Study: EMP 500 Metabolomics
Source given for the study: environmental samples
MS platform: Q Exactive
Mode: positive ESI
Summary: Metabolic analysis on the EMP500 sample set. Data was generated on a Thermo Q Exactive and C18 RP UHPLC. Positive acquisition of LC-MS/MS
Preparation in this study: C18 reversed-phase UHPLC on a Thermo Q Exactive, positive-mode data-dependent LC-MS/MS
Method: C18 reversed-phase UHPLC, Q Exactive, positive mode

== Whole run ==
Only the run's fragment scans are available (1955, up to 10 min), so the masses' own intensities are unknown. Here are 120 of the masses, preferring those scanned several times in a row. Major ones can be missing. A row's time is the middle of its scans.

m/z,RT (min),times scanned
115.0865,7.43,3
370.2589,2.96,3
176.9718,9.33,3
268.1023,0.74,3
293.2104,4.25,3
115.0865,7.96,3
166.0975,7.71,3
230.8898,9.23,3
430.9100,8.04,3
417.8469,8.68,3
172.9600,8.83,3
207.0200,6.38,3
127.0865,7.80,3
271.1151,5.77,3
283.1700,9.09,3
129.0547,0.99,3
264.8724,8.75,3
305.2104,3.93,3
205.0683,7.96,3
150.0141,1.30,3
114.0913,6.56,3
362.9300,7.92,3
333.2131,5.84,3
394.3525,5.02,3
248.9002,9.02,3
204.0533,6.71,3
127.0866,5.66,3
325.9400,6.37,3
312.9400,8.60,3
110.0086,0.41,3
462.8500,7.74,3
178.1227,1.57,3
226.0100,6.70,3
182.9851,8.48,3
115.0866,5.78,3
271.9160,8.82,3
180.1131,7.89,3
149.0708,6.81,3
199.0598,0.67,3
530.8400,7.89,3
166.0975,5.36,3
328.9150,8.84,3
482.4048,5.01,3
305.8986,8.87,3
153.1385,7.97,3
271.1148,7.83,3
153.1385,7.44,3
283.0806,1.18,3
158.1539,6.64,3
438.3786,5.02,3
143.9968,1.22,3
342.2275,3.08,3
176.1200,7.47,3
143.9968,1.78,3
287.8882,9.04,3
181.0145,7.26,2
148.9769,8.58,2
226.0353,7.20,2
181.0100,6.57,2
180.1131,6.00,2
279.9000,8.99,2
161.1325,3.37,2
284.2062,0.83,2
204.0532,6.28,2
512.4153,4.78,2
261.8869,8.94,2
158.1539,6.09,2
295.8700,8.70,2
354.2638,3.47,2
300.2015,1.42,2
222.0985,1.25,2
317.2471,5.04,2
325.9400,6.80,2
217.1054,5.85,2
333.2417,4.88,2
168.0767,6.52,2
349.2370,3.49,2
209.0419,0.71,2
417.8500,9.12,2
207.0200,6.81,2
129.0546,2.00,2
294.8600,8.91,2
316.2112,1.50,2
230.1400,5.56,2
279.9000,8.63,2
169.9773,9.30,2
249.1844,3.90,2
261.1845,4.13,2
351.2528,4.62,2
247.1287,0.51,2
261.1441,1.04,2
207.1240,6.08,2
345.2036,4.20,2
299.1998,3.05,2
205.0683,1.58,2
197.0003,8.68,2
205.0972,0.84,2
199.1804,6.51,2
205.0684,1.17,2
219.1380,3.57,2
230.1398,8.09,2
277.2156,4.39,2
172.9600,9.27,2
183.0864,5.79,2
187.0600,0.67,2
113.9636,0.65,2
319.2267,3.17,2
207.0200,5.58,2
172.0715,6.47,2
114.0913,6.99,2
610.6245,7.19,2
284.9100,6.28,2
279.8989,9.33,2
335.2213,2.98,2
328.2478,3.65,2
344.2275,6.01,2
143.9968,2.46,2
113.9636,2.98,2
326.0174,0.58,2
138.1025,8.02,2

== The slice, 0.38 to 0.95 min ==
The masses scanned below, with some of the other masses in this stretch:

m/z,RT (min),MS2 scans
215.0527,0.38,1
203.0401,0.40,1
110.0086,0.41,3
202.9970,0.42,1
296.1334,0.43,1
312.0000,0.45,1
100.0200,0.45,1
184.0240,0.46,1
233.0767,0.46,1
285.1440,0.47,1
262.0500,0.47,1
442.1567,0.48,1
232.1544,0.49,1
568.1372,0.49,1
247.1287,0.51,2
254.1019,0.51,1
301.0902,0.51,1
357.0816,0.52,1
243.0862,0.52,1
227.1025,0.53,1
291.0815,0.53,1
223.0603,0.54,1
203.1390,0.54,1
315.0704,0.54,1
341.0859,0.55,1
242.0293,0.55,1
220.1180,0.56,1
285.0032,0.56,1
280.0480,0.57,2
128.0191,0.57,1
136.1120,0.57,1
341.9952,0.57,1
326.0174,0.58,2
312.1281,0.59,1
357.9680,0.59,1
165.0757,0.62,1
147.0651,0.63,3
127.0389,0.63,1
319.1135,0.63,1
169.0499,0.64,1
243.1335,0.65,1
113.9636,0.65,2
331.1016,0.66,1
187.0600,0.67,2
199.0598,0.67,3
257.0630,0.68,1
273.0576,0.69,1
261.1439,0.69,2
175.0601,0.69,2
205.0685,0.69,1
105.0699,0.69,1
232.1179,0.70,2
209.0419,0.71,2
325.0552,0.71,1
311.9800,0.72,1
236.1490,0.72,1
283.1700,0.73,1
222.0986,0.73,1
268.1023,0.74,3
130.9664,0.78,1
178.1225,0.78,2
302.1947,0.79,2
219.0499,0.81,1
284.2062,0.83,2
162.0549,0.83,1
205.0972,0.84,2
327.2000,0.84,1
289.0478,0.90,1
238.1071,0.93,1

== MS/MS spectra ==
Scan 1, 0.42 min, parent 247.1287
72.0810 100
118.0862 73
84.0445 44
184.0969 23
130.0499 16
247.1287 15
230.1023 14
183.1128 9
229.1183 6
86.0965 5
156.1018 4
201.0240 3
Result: Likely gamma-glutamylvaline, CC(C)C(NC(=O)CCC(N)C(=O)O)C(=O)O (C10H18N2O5, [M+H]+). Confidence 0.70.
Assigned peaks:
  247.1287 C10H19N2O5+ (precursor)
  230.1023 C10H16NO5+ loss of NH3
  229.1183 C10H17N2O4+ loss of H2O
  184.0969 C9H14NO3+ loss of CH5NO2
  183.1128 C9H15N2O2+ loss of CH2O2 + H2O
  130.0499 C5H8NO3+ from *C(=O)CCC(N)C(=O)O
  118.0862 C5H12NO2+ from *NC(C(=O)O)C(C)C
  86.0965 C5H12N+ loss of C5H7NO5
  84.0445 C4H6NO+ loss of C6H13NO4
  72.0810 C4H10N+ valine immonium
Ranked candidates for C10H18N2O5 [M+H]+:
  gamma-glutamylvaline, CC(C)C(NC(=O)CCC(N)C(=O)O)C(=O)O (0.70)
  2-amino-5-[[(1S)-1-carboxybutyl]amino]-5-oxopentanoic acid, CCCC(NC(=O)CCC(N)C(=O)O)C(=O)O (0.04)
  not listed (0.26)

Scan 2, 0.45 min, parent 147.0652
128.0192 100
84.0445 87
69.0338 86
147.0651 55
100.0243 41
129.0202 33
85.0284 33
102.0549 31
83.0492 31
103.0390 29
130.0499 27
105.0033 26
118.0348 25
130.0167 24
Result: The ion is C6H11O4+. Much of the strong signal is not assigned to this ion.

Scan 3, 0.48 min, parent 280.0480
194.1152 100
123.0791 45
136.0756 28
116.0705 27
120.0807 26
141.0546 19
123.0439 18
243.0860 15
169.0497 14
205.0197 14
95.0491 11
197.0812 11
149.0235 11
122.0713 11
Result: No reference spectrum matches. Formula: undetermined. Low-mass fragments fit 122.0713 C6H8N3+, 120.0807 C8H10N+, 116.0705 C5H10NO2+. Possible markers: 120.0807 (phenylalanine immonium).

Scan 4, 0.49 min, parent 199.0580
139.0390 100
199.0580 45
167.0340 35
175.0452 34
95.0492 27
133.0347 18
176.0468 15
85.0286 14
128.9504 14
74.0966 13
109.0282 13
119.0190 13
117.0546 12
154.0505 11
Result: Likely formula C7H12O5 ([M+Na]+, ion C7H12NaO5+). This scan alone may not settle the call. Confidence 0.77.
Assigned peaks:
  199.0580 C7H12NaO5+ (precursor)
  139.0390 C7H7O3+
  117.0546 C5H9O3+ loss of C2H3NaO2
  109.0282 C6H5O2+
  95.0492 C6H7O+
  85.0286 C4H5O2+ loss of C3H7NaO3

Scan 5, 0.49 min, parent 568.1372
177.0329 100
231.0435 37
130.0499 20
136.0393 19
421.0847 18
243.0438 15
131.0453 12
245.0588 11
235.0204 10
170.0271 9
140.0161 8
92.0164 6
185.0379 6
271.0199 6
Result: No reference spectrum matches. Tentative formulas, best first: C27H26N3O9S+, score 0.10. Low-mass fragments fit 130.0499 C5H8NO3+.

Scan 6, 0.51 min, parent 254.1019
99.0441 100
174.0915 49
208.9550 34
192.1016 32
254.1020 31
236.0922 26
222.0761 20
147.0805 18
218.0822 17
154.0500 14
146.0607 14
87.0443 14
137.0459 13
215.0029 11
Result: The ion is C12H16NO5+. Confidence 0.99.
Assigned peaks:
  254.1020 C12H16NO5+ (precursor)
  236.0922 C12H14NO4+ loss of H2O
  222.0761 C11H12NO4+ loss of CH4O
  218.0822 C12H12NO3+ loss of 2 H2O
  192.1016 C11H14NO2+ loss of CH2O3
  174.0915 C11H12NO+ loss of CH4O4
  154.0500 C7H8NO3+ loss of C5H8O2
  147.0805 C10H11O+ loss of C2H5NO4
  146.0607 C9H8NO+ loss of C3H8O4
  99.0441 C5H7O2+ loss of C7H9NO3
  87.0443 C4H7O2+ loss of C8H9NO3

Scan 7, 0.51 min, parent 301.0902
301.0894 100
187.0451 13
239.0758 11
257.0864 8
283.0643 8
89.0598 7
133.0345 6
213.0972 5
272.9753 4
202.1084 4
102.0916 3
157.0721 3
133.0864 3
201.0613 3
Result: Ion formula probably C11H18NaO8+. This scan alone may not settle the call. Confidence 0.62.
Assigned peaks:
  301.0894 C11H18NaO8+ (precursor)
  239.0758 C8H15O8+ loss of C3H3Na
  213.0972 C7H17O7+ loss of C4HNaO
  201.0613 C5H13O8+ loss of C6H5Na
  187.0451 C4H11O8+ loss of C7H7Na
  133.0864 C6H13O3+ loss of C5H5NaO5
  89.0598 C4H9O2+

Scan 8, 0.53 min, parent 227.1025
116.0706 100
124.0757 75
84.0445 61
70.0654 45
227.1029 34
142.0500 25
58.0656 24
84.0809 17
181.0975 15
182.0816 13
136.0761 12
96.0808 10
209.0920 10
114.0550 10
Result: The ion is C10H15N2O4+. Confidence 0.99.
Assigned peaks:
  227.1029 C10H15N2O4+ (precursor)
  209.0920 C10H13N2O3+ loss of H2O
  182.0816 C9H12NO3+ loss of CH3NO
  181.0975 C9H13N2O2+ loss of CH2O2
  142.0500 C6H8NO3+ loss of C4H7NO
  136.0761 C8H10NO+ loss of C2H5NO3
  124.0757 C7H10NO+ loss of C3H5NO3
  116.0706 C5H10NO2+ loss of C5H5NO2
  114.0550 C5H8NO2+ loss of C5H7NO2
  96.0808 C6H10N+ loss of C4H5NO4
  84.0809 C5H10N+ loss of C5H5NO4
  84.0445 C4H6NO+ loss of C6H9NO3
  70.0654 C4H8N+ loss of C6H7NO4
  58.0656 C3H8N+ loss of C7H7NO4

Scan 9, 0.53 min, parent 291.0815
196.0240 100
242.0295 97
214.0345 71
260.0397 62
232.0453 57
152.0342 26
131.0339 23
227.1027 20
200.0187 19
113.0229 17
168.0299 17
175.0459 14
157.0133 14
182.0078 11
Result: The ion is C10H15N2O8+. Confidence 0.98. Class: Carboxylic acids and derivatives.
Assigned peaks:
  260.0397 C9H10NO8+ loss of CH5N
  242.0295 C9H8NO7+
  232.0453 C8H10NO7+ loss of C2H5NO
  214.0345 C8H8NO6+ loss of C2H7NO2
  200.0187 C7H6NO6+ loss of C3H9NO2
  196.0240 C8H6NO5+
  182.0078 C7H4NO5+
  168.0299 C7H6NO4+ loss of C3H9NO4
  157.0133 C6H5O5+ loss of C4H10N2O3
  152.0342 C7H6NO3+ loss of C3H9NO5
  131.0339 C5H7O4+ loss of C5H8N2O4
  113.0229 C5H5O3+ loss of C5H10N2O5

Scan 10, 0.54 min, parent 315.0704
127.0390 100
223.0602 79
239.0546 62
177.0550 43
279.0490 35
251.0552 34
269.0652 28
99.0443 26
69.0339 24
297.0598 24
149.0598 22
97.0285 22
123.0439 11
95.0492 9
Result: Ion formula probably C13H15O9+. Confidence 0.83.
Assigned peaks:
  297.0598 C13H13O8+ loss of H2O
  279.0490 C13H11O7+ loss of 2 H2O
  269.0652 C12H13O7+ loss of CH2O2
  251.0552 C12H11O6+ loss of CH2O2 + H2O
  239.0546 C11H11O6+ loss of C2H4O3
  223.0602 C11H11O5+ loss of C2H4O4
  177.0550 C10H9O3+ loss of C3H6O6
  149.0598 C9H9O2+ loss of C4H6O7
  127.0390 C6H7O3+ loss of C7H8O6
  123.0439 C7H7O2+ loss of C6H8O7
  99.0443 C5H7O2+
  97.0285 C5H5O2+
  95.0492 C6H7O+
  69.0339 C4H5O+

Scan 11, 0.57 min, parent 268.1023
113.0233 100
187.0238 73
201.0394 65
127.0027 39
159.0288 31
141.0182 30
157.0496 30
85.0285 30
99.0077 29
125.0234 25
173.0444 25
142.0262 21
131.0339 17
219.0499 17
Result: Likely formula C9H14O8 ([M+NH4]+, ion C9H18NO8+). Confidence 0.98.
Assigned peaks:
  219.0499 C8H11O7+
  201.0394 C8H9O6+
  187.0238 C7H7O6+
  173.0444 C7H9O5+
  159.0288 C6H7O5+
  157.0496 C7H9O4+
  142.0262 C6H6O4+•
  141.0182 C6H5O4+
  131.0339 C5H7O4+ loss of C4H11NO4
  127.0027 C5H3O4+
  125.0234 C6H5O3+
  113.0233 C5H5O3+
  99.0077 C4H3O3+
  85.0285 C4H5O2+ loss of C5H13NO6

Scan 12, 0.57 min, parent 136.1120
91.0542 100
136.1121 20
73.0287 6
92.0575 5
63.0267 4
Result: The ion is C9H14N+. Confidence 1.00.
Assigned peaks:
  136.1121 C9H14N+ (precursor)
  91.0542 C7H7+ loss of C2H7N

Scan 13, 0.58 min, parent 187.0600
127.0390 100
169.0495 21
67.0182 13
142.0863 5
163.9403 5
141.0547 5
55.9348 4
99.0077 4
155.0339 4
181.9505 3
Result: Likely formula C8H10O5 ([M+H]+, ion C8H11O5+). Confidence 0.91.
Assigned peaks:
  169.0495 C8H9O4+ loss of H2O
  141.0547 C7H9O3+ loss of CH2O2
  127.0390 C6H7O3+ loss of C2H4O2
  99.0077 C4H3O3+ loss of C4H8O2
  67.0182 C4H3O+ loss of C4H8O4
Ranked candidates for C8H10O5 [M+H]+:
  methyl 2-(3-methoxy-5-oxo-2H-furan-2-yl)acetate, COC(=O)CC1OC(=O)C=C1OC (0.17)
  Kjellmanianone, COC(=O)C1(O)CC(OC)=CC1=O (0.10)
  COC(=O)C1CC(OC)=CC(=O)O1 (in silico) (0.04)
  methyl 2-(4-hydroxy-3-methyl-5-oxo-2H-furan-2-yl)acetate, COC(=O)CC1OC(=O)C(O)=C1C (0.04)
  not listed (0.65)

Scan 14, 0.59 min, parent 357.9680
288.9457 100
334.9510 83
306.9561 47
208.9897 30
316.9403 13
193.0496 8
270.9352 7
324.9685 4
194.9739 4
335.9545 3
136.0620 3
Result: Likely inorganic or metal-containing ion. Confidence 0.65.

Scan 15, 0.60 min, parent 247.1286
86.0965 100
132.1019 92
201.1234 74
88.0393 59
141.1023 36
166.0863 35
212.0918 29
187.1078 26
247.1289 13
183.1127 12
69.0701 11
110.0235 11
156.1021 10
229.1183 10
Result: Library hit: aspartylleucine; C10H18N2O5; [M+H]+; CC(C)CC(NC(=O)C(N)CC(=O)O)C(=O)O. Regioisomers cannot be ruled out by MS2.
Assigned peaks:
  247.1289 C10H19N2O5+ (precursor)
  229.1183 C10H17N2O4+ loss of H2O
  212.0918 C10H14NO4+ loss of H2O + NH3
  201.1234 C9H17N2O3+ loss of CH2O2
  187.1078 C8H15N2O3+ loss of C2H4O2
  183.1127 C9H15N2O2+ loss of CH2O2 + H2O
  166.0863 C9H12NO2+
  156.1021 C8H14NO2+ loss of C2H5NO3
  141.1023 C7H13N2O+ loss of C3H6O4
  132.1019 C6H14NO2+ loss of C4H5NO3
  110.0235 C5H4NO2+
  88.0393 C3H6NO2+ loss of C7H13NO3
  86.0965 C5H12N+ loss of C5H7NO5
  69.0701 C5H9+ loss of C5H10N2O5

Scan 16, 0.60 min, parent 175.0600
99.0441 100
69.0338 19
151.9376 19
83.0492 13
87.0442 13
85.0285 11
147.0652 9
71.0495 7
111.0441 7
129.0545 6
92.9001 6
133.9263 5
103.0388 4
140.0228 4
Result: The ion is C7H11O5+. Confidence 1.00.
Assigned peaks:
  147.0652 C6H11O4+ loss of CO
  129.0545 C6H9O3+ loss of CH2O2
  111.0441 C6H7O2+ loss of CH2O2 + H2O
  103.0388 C4H7O3+ loss of C3H4O2
  99.0441 C5H7O2+ loss of C2H4O3
  87.0442 C4H7O2+ loss of C3H4O3
  85.0285 C4H5O2+ loss of C3H6O3
  83.0492 C5H7O+ loss of C2H4O4
  71.0495 C4H7O+ loss of C3H4O4
  69.0338 C4H5O+ loss of C3H6O4

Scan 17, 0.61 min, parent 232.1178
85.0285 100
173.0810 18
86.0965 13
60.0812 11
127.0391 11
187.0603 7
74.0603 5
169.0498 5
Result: Likely formula C10H17NO5 ([M+H]+, ion C10H18NO5+). Confidence 0.72.
Assigned peaks:
  187.0603 C8H11O5+ loss of C2H7N
  173.0810 C8H13O4+ loss of C2H5NO
  169.0498 C8H9O4+
  127.0391 C6H7O3+ loss of C4H11NO2
  86.0965 C5H12N+ loss of C5H6O5
  85.0285 C4H5O2+ loss of C6H13NO3
  74.0603 C3H8NO+ loss of C7H10O4
  60.0812 C3H10N+ loss of C7H8O5

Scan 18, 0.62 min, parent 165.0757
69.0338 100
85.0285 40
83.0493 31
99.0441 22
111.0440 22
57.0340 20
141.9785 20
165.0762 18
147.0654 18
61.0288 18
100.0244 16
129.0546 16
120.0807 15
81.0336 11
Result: Tentative: Mannitol (C6H14O6, [M+H-H2O]+), OCC(O)C(O)C(O)C(O)CO, or a close isomer.
Assigned peaks:
  165.0762 C6H13O5+ (precursor)
  147.0654 C6H11O4+ loss of H2O
  129.0546 C6H9O3+ loss of 2 H2O
  111.0440 C6H7O2+ loss of 3 H2O
  99.0441 C5H7O2+
  85.0285 C4H5O2+
  83.0493 C5H7O+
  81.0336 C5H5O+
  69.0338 C4H5O+
  61.0288 C2H5O2+ loss of C4H8O3
  57.0340 C3H5O+ loss of C3H8O4

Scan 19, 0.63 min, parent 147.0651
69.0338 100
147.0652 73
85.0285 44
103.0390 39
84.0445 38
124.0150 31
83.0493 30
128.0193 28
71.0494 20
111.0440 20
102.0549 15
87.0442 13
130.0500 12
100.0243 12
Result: The ion is C6H11O4+. Confidence 1.00.
Assigned peaks:
  147.0652 C6H11O4+ (precursor)
  111.0440 C6H7O2+ loss of 2 H2O
  103.0390 C4H7O3+ loss of C2H4O
  87.0442 C4H7O2+ loss of C2H4O2
  85.0285 C4H5O2+ loss of C2H6O2
  83.0493 C5H7O+ loss of CH2O2 + H2O
  71.0494 C4H7O+ loss of C2H4O3
  69.0338 C4H5O+ loss of C2H6O3

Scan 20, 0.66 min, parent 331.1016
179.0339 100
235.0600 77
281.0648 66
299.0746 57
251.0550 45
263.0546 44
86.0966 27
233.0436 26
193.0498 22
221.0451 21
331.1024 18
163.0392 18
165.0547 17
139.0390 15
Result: Best formula C14H18O9 as [M+H]+; not identified further.
Assigned peaks:
  331.1024 C14H19O9+ (precursor)
  299.0746 C13H15O8+ loss of CH4O
  281.0648 C13H13O7+
  263.0546 C13H11O6+
  251.0550 C12H11O6+
  235.0600 C12H11O5+
  233.0436 C12H9O5+
  221.0451 C11H9O5+
  193.0498 C10H9O4+ loss of C4H10O5
  179.0339 C9H7O4+ loss of C5H12O5
  165.0547 C9H9O3+ loss of C5H10O6
  163.0392 C9H7O3+ loss of C5H12O6
  139.0390 C7H7O3+ loss of C7H12O6

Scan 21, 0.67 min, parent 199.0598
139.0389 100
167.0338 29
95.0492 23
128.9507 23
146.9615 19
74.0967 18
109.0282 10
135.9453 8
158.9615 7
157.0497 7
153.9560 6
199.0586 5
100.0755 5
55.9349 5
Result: Likely formula C9H10O5 ([M+H]+, ion C9H11O5+). Confidence 0.90.
Assigned peaks:
  199.0586 C9H11O5+ (precursor)
  167.0338 C8H7O4+ loss of CH4O
  157.0497 C7H9O4+ loss of C2H2O
  139.0389 C7H7O3+ loss of C2H4O2
  109.0282 C6H5O2+ loss of C3H6O3
  95.0492 C6H7O+ loss of C3H4O4

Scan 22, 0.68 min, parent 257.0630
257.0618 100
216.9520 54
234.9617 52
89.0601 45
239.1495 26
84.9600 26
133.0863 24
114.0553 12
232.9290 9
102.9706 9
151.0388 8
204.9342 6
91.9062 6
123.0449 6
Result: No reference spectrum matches. Formula: undetermined. Low-mass fragments fit 133.0863 C6H13O3+, 114.0553 C5H8NO2+, 89.0601 C4H9O2+. Possible markers: 133.0863 (polyethylene glycol unit), 89.0601 (polyethylene glycol unit).

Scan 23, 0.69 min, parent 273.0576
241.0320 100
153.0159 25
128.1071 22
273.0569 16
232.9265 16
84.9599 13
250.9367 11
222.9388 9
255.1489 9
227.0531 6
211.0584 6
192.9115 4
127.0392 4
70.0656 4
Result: Appears at about the same time as scan 11, and the two masses fit one molecule, C9H14O8, as [M+NH4]+ there and [M+Na]+ here. So this ion is probably C9H14NaO8+.
Assigned peaks:
  273.0569 C9H14NaO8+ (precursor)
  241.0320 C8H10NaO7+ loss of CH4O
  227.0531 C8H12NaO6+ loss of CH2O2
  211.0584 C8H12NaO5+ loss of CH2O3
  153.0159 C5H6NaO4+ loss of C4H8O4
  127.0392 C6H7O3+ loss of C3H7NaO5

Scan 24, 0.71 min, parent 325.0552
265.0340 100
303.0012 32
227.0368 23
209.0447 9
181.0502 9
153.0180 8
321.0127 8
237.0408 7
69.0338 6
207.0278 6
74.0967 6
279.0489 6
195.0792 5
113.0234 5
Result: Ion formula probably C14H13O9+. Confidence 0.61.
Assigned peaks:
  279.0489 C13H11O7+ loss of CH2O2
  265.0340 C12H9O7+ loss of C2H4O2
  209.0447 C10H9O5+ loss of C4H4O4
  207.0278 C10H7O5+ loss of C4H6O4
  181.0502 C9H9O4+ loss of C5H4O5
  153.0180 C7H5O4+ loss of C7H8O5
  113.0234 C5H5O3+
  69.0338 C4H5O+

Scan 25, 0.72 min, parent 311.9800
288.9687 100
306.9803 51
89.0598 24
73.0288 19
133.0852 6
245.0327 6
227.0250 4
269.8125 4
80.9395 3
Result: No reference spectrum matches. Formula: undetermined. Low-mass fragments fit 89.0598 C4H9O2+, 73.0288 C3H5O2+. Possible markers: 89.0598 (polyethylene glycol unit).

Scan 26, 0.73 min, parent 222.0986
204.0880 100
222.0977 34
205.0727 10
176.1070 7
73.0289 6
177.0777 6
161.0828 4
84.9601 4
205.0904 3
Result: Likely formula C9H11N5O2 ([M+H]+, ion C9H12N5O2+). Confidence 0.92.
Assigned peaks:
  222.0977 C9H12N5O2+ (precursor)
  205.0727 C9H9N4O2+ loss of NH3
  204.0880 C9H10N5O+ loss of H2O
  177.0777 C8H9N4O+ loss of CH3NO
  161.0828 C8H9N4+ loss of CH3NO2
  73.0289 C3H5O2+ loss of C6H7N5

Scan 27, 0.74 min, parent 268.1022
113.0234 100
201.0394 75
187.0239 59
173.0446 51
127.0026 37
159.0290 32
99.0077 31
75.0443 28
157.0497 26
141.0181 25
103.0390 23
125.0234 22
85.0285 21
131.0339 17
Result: Likely formula C9H14O8 ([M+NH4]+, ion C9H18NO8+). Confidence 0.98.
Assigned peaks:
  201.0394 C8H9O6+
  187.0239 C7H7O6+
  173.0446 C7H9O5+
  159.0290 C6H7O5+
  157.0497 C7H9O4+
  141.0181 C6H5O4+
  131.0339 C5H7O4+ loss of C4H11NO4
  127.0026 C5H3O4+
  125.0234 C6H5O3+
  113.0234 C5H5O3+
  103.0390 C4H7O3+ loss of C5H11NO5
  99.0077 C4H3O3+
  85.0285 C4H5O2+ loss of C5H13NO6
  75.0443 C3H7O2+ loss of C6H11NO6

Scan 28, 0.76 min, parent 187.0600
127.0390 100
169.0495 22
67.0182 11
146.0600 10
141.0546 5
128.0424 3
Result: The ion is C8H11O5+. Confidence 1.00.
Assigned peaks:
  169.0495 C8H9O4+ loss of H2O
  141.0546 C7H9O3+ loss of CH2O2
  127.0390 C6H7O3+ loss of C2H4O2
  67.0182 C4H3O+ loss of C4H8O4

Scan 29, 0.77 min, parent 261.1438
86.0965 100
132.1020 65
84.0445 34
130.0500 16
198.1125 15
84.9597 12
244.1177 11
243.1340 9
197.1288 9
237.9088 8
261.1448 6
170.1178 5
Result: C11H20N2O5, seen as [M+H]+. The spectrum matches gamma-Glutamylleucine, CC(C)CC(N=C(O)CCC(N)C(=O)O)C(=O)O (MSI level 2). Isomers are not excluded.
Assigned peaks:
  261.1448 C11H21N2O5+ (precursor)
  244.1177 C11H18NO5+ loss of NH3
  243.1340 C11H19N2O4+ loss of H2O
  198.1125 C10H16NO3+ loss of CH5NO2
  170.1178 C9H16NO2+ loss of C2H5NO3
  132.1020 C6H14NO2+ loss of C5H7NO3
  130.0500 C5H8NO3+ loss of C6H13NO2
  86.0965 C5H12N+ loss of C6H9NO5
  84.0445 C4H6NO+ loss of C7H15NO4

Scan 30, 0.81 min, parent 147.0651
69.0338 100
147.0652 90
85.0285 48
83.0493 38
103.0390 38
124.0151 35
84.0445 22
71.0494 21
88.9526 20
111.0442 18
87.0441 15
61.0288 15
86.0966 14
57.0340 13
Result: Formula only (level 4): ion C6H11O4+; adduct uncertain.
Assigned peaks:
  147.0652 C6H11O4+ (precursor)
  111.0442 C6H7O2+ loss of 2 H2O
  103.0390 C4H7O3+ loss of C2H4O
  87.0441 C4H7O2+ loss of C2H4O2
  85.0285 C4H5O2+ loss of C2H6O2
  83.0493 C5H7O+ loss of CH2O2 + H2O
  71.0494 C4H7O+ loss of C2H4O3
  69.0338 C4H5O+ loss of C2H6O3
  61.0288 C2H5O2+ loss of C4H6O2
  57.0340 C3H5O+ loss of C3H6O3

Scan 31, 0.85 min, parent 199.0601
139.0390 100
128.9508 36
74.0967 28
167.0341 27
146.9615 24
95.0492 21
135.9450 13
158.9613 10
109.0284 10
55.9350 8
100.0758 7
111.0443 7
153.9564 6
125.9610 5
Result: Likely formula C9H10O5 ([M+H]+, ion C9H11O5+). Confidence 0.90.
Assigned peaks:
  167.0341 C8H7O4+ loss of CH4O
  139.0390 C7H7O3+ loss of C2H4O2
  111.0443 C6H7O2+ loss of C3H4O3
  109.0284 C6H5O2+ loss of C3H6O3
  95.0492 C6H7O+ loss of C3H4O4

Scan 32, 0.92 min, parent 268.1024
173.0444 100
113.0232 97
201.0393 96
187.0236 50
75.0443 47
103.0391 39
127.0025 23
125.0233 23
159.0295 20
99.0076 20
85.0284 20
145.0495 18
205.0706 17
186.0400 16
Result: Likely formula C9H14O8 ([M+NH4]+, ion C9H18NO8+). Confidence 0.98.
Assigned peaks:
  205.0706 C8H13O6+ loss of CH5NO2
  201.0393 C8H9O6+
  187.0236 C7H7O6+
  186.0400 C7H8NO5+
  173.0444 C7H9O5+
  159.0295 C6H7O5+
  145.0495 C6H9O4+ loss of C3H9NO4
  127.0025 C5H3O4+
  125.0233 C6H5O3+
  113.0232 C5H5O3+
  103.0391 C4H7O3+ loss of C5H11NO5
  99.0076 C4H3O3+
  85.0284 C4H5O2+ loss of C5H13NO6
  75.0443 C3H7O2+ loss of C6H11NO6

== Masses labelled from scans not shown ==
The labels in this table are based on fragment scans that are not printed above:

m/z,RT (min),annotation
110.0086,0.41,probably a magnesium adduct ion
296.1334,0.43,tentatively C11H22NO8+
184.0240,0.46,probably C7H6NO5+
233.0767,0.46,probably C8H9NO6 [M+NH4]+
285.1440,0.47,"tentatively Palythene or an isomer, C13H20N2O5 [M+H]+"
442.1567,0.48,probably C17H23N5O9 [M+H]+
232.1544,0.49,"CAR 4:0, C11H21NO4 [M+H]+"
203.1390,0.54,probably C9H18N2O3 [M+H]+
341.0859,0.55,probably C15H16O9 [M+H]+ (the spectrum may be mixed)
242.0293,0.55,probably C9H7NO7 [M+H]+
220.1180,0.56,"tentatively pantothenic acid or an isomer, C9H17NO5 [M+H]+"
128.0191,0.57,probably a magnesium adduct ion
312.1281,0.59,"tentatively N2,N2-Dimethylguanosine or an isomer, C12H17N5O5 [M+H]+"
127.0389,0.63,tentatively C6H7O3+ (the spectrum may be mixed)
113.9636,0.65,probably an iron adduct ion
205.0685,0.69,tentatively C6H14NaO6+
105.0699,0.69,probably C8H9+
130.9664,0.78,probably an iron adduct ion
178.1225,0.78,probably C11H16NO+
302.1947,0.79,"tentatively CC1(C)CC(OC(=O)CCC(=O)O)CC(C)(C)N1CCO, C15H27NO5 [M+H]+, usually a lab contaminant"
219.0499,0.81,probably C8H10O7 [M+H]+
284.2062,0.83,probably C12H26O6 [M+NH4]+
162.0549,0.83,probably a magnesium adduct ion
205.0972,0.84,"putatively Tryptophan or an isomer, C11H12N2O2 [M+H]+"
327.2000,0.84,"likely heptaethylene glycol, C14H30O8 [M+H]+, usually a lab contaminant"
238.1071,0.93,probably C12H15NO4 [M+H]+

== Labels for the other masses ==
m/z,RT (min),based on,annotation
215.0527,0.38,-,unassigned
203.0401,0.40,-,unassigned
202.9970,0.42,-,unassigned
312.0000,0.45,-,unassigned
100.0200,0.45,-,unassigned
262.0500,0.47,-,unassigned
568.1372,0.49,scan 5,unassigned
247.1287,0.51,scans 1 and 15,"likely gamma-glutamylvaline, C10H18N2O5 [M+H]+"
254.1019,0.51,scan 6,C12H16NO5+
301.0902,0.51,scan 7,tentatively C11H18NaO8+
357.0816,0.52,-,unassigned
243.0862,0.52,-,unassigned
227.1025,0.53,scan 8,C10H15N2O4+
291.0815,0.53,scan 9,C10H15N2O8+
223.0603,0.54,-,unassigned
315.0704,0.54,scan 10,tentatively C13H15O9+
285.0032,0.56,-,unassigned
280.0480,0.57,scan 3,unassigned
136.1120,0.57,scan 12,C9H14N+
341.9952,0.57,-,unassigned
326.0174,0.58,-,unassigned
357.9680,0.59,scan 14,probably an inorganic or metal-containing ion
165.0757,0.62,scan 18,"tentatively Mannitol or an isomer, C6H14O6 [M+H-H2O]+"
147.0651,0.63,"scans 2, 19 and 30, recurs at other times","probably C6H11O4+ (the spectrum may be mixed) (perhaps background, or a peak's tail)"
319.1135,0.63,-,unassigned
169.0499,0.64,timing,probably [M+H-H2O]+ of the molecule that gives 187.0600 (C8H10O5)
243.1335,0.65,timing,probably [M+H-H2O]+ of the molecule that gives 261.1439 (putatively gamma-Glutamylleucine or an isomer)
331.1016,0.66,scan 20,probably C14H18O9 [M+H]+
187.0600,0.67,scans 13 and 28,probably C8H10O5 [M+H]+
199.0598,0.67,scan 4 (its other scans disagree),probably C7H12O5 [M+Na]+
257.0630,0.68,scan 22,unassigned
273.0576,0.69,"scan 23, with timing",probably [M+Na]+ of the molecule that gives 268.1023 (C9H14O8)
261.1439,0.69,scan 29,"putatively gamma-Glutamylleucine or an isomer, C11H20N2O5 [M+H]+"
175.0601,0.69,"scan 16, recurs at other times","C7H11O5+ (perhaps background, or a peak's tail)"
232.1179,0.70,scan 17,probably C10H17NO5 [M+H]+
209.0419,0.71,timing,probably [M+Na]+ of the molecule that gives 187.0600 (C8H10O5)
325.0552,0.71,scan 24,tentatively C14H13O9+
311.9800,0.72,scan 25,unassigned
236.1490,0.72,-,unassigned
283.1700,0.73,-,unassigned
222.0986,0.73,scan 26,probably C9H11N5O2 [M+H]+
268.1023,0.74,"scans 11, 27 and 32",probably C9H14O8 [M+NH4]+
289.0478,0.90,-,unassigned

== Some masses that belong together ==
- At 0.67 min, 3 masses probably come from one molecule, C8H10O5: 187.0600 [M+H]+, 209.0419 [M+Na]+ and 169.0499 [M+H-H2O]+.
- At 0.69 min, 2 masses probably come from one molecule, putatively gamma-Glutamylleucine or an isomer (C11H20N2O5): 261.1439 [M+H]+ and 243.1335 [M+H-H2O]+.
- At 0.74 min, 2 masses probably come from one molecule, C9H14O8: 268.1023 [M+NH4]+ and 273.0576 [M+Na]+.